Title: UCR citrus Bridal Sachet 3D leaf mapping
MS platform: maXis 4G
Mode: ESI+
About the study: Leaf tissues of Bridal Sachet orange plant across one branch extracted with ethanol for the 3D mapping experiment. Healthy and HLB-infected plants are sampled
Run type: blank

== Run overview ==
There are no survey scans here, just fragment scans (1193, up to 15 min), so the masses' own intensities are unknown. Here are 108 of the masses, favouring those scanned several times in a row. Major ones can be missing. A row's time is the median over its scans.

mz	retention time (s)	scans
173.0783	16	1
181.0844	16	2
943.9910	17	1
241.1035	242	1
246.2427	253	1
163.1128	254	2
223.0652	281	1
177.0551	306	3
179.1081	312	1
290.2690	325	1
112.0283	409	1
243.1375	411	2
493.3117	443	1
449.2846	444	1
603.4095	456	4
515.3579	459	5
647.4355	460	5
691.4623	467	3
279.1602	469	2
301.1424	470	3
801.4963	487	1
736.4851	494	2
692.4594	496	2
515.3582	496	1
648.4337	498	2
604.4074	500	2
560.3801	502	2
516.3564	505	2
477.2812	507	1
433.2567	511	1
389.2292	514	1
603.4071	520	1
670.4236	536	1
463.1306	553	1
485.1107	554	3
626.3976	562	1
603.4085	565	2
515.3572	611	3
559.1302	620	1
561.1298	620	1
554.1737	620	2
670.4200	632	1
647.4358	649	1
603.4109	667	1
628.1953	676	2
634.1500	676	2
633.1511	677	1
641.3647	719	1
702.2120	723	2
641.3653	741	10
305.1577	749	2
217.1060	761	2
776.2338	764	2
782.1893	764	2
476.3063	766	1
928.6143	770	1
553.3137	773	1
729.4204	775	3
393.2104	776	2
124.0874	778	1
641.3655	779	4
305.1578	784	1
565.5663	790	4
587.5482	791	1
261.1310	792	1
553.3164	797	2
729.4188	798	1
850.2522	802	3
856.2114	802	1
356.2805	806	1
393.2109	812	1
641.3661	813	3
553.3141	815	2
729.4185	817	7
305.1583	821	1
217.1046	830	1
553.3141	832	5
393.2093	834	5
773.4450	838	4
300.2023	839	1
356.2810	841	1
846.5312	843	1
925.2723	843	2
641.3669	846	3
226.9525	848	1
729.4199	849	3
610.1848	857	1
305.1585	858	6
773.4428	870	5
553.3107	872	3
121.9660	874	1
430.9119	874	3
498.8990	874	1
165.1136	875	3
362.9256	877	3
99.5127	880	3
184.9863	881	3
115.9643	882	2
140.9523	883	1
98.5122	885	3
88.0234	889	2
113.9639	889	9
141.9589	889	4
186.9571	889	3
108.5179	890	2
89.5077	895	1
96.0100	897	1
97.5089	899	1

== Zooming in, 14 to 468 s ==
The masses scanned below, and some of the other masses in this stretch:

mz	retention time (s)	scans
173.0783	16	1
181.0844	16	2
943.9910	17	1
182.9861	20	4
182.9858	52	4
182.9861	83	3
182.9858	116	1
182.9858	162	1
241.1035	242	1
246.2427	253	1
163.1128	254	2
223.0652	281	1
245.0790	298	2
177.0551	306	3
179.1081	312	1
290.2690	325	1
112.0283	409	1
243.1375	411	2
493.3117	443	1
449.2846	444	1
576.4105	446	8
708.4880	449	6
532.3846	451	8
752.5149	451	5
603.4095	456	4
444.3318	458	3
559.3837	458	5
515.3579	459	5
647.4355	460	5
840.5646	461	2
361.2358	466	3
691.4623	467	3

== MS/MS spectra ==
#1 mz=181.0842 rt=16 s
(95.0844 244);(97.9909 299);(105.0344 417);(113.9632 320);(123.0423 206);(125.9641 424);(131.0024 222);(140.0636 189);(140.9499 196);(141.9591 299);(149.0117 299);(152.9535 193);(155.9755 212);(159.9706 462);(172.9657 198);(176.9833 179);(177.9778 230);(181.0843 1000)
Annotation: Likely inorganic or metal-containing ion. This scan alone may not settle the call. Estimated probability 0.78.

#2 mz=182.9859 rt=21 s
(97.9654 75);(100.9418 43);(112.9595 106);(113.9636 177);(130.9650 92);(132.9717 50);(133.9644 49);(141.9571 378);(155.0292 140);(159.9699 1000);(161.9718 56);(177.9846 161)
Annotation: Likely inorganic or metal-containing ion. Estimated probability 0.80.

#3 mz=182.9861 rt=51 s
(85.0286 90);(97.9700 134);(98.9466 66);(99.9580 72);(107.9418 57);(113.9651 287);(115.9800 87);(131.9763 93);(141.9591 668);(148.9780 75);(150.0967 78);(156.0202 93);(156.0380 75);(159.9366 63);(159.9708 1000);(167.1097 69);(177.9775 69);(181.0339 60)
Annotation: Likely inorganic or metal-containing ion. Estimated probability 0.80.

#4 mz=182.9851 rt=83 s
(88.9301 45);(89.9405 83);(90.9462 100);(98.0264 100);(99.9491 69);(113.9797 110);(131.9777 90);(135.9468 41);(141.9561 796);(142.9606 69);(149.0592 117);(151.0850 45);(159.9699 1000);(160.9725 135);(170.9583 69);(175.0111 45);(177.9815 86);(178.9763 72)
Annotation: Likely inorganic or metal-containing ion. Estimated probability 0.80.

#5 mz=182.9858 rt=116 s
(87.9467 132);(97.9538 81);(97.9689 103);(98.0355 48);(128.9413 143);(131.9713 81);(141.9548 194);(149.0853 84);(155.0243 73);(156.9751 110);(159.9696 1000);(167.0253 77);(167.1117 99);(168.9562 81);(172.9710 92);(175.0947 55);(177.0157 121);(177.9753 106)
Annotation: Likely inorganic or metal-containing ion. This scan alone may not settle the call. Estimated probability 0.78.

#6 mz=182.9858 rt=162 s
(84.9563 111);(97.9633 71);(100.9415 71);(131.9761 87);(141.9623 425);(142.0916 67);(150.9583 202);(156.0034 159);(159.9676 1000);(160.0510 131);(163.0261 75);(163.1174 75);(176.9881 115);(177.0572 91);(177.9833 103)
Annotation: Likely inorganic or metal-containing ion. Estimated probability 0.80.

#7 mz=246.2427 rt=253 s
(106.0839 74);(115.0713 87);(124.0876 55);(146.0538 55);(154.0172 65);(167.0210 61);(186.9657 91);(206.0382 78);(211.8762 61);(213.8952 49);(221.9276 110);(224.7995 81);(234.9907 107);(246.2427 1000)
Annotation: Ion formula probably C14H32NO2+. This scan alone may not settle the call.

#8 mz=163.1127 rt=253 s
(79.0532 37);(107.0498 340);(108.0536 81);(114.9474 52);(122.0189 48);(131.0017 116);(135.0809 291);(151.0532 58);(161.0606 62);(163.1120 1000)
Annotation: Composition C11H15O+; not identified further. This scan alone may not settle the call. Estimated probability 0.98.
Fragment ions:
- 163.1120 = precursor
- 135.0809 = C9H11O+
- 107.0498 = C7H7O+
- 79.0532 = C6H7+
Ranked candidates for C11H16O2 [M+H-H2O]+:
- 1-(4-ethoxyphenyl)propan-1-ol, CCOc1ccc(C(O)CC)cc1 (0.16)
- none of these (0.84)

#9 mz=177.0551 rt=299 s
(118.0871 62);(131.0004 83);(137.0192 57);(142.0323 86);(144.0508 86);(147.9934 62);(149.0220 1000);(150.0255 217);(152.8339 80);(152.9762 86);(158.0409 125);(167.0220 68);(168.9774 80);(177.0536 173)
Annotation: Composition C10H9O3+; not identified further. This scan alone may not settle the call. Estimated probability 0.97.
Fragment ions:
- 177.0536 = precursor
- 149.0220 = C8H5O3+
Ranked candidates for C10H10O4 [M+H-H2O]+:
- Monoethyl phthalate, CCOC(=O)c1ccccc1C(=O)O (0.32)
- none of these (0.68)

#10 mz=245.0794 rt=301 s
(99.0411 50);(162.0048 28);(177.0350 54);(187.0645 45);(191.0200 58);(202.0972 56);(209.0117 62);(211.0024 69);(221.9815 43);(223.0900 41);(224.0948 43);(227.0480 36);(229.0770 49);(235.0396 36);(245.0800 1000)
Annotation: Ion formula probably C12H14NaO4+. Another ion of the same compound would help confirm this.

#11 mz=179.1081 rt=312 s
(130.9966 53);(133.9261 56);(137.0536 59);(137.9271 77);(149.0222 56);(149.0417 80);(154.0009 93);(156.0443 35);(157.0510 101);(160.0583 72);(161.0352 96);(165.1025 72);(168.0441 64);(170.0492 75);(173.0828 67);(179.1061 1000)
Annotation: Ion formula probably C11H15O2+. This scan alone may not settle the call.

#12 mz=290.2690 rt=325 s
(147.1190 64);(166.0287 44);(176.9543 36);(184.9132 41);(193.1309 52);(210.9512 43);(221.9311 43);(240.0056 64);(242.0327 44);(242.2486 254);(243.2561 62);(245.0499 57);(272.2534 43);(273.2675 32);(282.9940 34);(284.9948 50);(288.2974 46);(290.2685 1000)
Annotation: Composition C16H36NO3+; not identified further. This scan alone may not settle the call.

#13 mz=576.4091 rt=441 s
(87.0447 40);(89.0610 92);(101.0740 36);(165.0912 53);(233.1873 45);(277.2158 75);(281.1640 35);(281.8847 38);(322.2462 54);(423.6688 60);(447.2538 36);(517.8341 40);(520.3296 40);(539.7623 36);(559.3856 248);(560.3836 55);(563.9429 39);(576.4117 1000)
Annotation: Ion formula probably C30H58NO9+. This scan alone may not settle the call.

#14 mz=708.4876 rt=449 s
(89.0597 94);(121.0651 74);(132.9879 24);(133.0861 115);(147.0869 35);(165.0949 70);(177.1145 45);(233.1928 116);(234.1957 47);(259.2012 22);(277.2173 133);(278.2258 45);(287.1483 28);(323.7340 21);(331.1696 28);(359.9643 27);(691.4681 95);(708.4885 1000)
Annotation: Composition C36H70NO12+; not identified further. This scan alone may not settle the call. Estimated probability 0.97.
Fragment ions:
- 708.4885 = precursor
- 331.1696 = C23H23O2+
- 287.1483 = C14H23O6+
- 121.0651 = C8H9O+
- 89.0597 = C4H9O2+

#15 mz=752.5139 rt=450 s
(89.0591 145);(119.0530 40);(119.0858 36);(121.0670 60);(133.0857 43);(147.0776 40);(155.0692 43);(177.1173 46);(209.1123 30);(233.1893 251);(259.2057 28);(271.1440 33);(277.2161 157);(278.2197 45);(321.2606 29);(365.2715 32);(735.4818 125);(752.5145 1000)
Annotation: Ion formula probably C38H74NO13+. Estimated probability 0.80.
Fragment ions:
- 752.5145 = precursor
- 735.4818 = C38H71O13+
- 321.2606 = C17H37O5+
- 259.2057 = C18H27O+
- 155.0692 = C8H11O3+
- 119.0858 = C9H11+
- 89.0591 = C4H9O2+

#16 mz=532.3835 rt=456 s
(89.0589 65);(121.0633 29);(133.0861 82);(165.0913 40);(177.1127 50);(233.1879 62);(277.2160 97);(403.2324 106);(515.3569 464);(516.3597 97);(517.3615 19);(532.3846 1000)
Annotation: [M+NH4]+ of C28H50O8, probably CC(C)(C)CC(C)(C)c1ccc(OCCOCCOCCOCCOCCOCCOCCO)cc1. Estimated probability 0.76. Class: Benzene and substituted derivatives.
Fragment ions:
- 532.3846 = precursor
- 515.3569 = C28H51O8+
- 403.2324 = C20H35O8+ (piece *c1ccc(OCCOCCOCCOCCOCCOCCOCCO)cc1)
- 121.0633 = C8H9O+
Ranked candidates for C28H50O8 [M+NH4]+:
- CC(C)(C)CC(C)(C)c1ccc(OCCOCCOCCOCCOCCOCCOCCO)cc1 (0.76)
- CCCCCC(C)(C)c1ccc(OCCOCCOCCOCCOCCOCCOCCO)cc1 (0.04)
- none of these (0.20)

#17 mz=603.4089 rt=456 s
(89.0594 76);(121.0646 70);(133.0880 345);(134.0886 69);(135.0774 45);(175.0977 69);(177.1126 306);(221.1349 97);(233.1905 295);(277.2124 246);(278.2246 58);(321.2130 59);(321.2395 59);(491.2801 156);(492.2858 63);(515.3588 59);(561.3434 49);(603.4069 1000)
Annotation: Composition C32H59O10+; not identified further. This scan alone may not settle the call.

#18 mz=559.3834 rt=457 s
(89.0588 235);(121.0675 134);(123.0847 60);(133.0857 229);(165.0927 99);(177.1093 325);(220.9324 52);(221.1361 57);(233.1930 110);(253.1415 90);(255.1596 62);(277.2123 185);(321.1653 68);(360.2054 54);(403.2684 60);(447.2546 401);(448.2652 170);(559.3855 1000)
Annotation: Ion formula probably C30H55O9+.

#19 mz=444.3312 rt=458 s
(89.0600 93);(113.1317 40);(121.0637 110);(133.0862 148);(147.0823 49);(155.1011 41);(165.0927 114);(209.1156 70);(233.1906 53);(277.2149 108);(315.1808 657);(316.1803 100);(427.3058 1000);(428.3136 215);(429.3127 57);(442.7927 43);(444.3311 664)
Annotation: [M+NH4]+ of C24H42O6, probably CC(C)(C)CC(C)(C)c1ccc(OCCOCCOCCOCCOCCO)cc1. Estimated probability 0.73. Class: Benzene and substituted derivatives.
Fragment ions:
- 444.3311 = precursor
- 427.3058 = C24H43O6+
- 315.1808 = C16H27O6+ (piece *c1ccc(OCCOCCOCCOCCOCCO)cc1)
- 209.1156 = C12H17O3+
- 121.0637 = C8H9O+
- 113.1317 = C8H17+ (piece *C(C)(C)CC(C)(C)C)
Ranked candidates for C24H42O6 [M+NH4]+:
- CC(C)(C)CC(C)(C)c1ccc(OCCOCCOCCOCCOCCO)cc1 (0.73)
- CCCCCC(C)(C)c1ccc(OCCOCCOCCOCCOCCO)cc1 (0.05)
- none of these (0.22)

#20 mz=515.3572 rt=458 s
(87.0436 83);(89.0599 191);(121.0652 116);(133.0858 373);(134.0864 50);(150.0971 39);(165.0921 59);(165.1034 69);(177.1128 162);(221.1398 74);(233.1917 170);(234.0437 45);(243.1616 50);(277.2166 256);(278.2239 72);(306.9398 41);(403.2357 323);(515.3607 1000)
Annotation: Ion formula probably C28H51O8+. Estimated probability 0.64.
Fragment ions:
- 515.3607 = precursor
- 121.0652 = C8H9O+
- 87.0436 = C4H7O2+
Ranked candidates for C28H50O8 [M+H]+:
- CC(C)(C)CC(C)(C)c1ccc(OCCOCCOCCOCCOCCOCCOCCO)cc1 (0.37)
- CCCCCCCCc1ccc(OCCOCCOCCOCCOCCOCCOCCO)cc1 (0.12)
- none of these (0.51)

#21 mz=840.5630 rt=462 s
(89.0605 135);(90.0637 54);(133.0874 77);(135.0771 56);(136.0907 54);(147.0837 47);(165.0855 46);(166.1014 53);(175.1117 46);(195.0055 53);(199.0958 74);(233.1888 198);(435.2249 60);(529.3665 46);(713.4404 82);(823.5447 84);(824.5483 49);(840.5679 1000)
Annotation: Composition C42H82NO15+; not identified further. This scan alone may not settle the call. Estimated probability 0.92.
Fragment ions:
- 840.5679 = precursor
- 823.5447 = C42H79O15+
- 529.3665 = C29H53O8+
- 199.0958 = C10H15O4+
- 175.1117 = C12H15O+
- 89.0605 = C4H9O2+

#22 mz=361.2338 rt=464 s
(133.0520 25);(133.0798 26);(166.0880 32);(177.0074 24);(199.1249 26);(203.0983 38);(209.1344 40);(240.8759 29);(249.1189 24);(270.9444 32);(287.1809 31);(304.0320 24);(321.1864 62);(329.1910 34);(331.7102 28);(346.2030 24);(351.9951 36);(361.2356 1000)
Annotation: Ion formula probably C20H34NaO4+. This scan alone may not settle the call.

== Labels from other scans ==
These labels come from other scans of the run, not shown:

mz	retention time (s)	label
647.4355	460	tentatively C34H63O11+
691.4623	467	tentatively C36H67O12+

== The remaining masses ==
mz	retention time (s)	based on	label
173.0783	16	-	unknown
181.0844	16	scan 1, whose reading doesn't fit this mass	unknown
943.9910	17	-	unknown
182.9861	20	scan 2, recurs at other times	probably an inorganic or metal-containing ion (perhaps background, or a peak's tail)
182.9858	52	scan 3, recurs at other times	probably an inorganic or metal-containing ion (perhaps background, or a peak's tail)
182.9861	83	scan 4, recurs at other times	probably an inorganic or metal-containing ion (perhaps background, or a peak's tail)
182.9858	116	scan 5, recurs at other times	probably an inorganic or metal-containing ion (perhaps background, or a peak's tail)
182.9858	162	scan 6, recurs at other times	probably an inorganic or metal-containing ion (perhaps background, or a peak's tail)
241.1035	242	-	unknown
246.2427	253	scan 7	tentatively C14H32NO2+
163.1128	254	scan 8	probably C11H15O+
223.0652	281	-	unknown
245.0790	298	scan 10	tentatively C12H14NaO4+
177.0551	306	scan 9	probably C10H9O3+
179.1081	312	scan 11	tentatively C11H15O2+
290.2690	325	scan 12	probably C16H36NO3+
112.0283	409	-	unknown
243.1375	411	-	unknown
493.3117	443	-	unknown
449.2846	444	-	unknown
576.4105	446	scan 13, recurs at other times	tentatively C30H58NO9+ (perhaps background, or a peak's tail)
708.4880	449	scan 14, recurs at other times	probably C36H70NO12+ (perhaps background, or a peak's tail)
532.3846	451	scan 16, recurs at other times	likely CC(C)(C)CC(C)(C)c1ccc(OCCOCCOCCOCCOCCOCCOCCO)cc1, C28H50O8 [M+NH4]+, usually a lab contaminant (perhaps background, or a peak's tail)
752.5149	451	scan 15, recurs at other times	tentatively C38H74NO13+ (perhaps background, or a peak's tail)
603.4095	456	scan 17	probably C32H59O10+
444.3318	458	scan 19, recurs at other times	likely CC(C)(C)CC(C)(C)c1ccc(OCCOCCOCCOCCOCCO)cc1, C24H42O6 [M+NH4]+, usually a lab contaminant (perhaps background, or a peak's tail)
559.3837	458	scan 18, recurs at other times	tentatively C30H55O9+ (perhaps background, or a peak's tail)
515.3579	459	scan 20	tentatively C28H51O8+
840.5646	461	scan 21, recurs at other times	probably C42H82NO15+ (perhaps background, or a peak's tail)
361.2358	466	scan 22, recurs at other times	tentatively C20H34NaO4+ (perhaps background, or a peak's tail)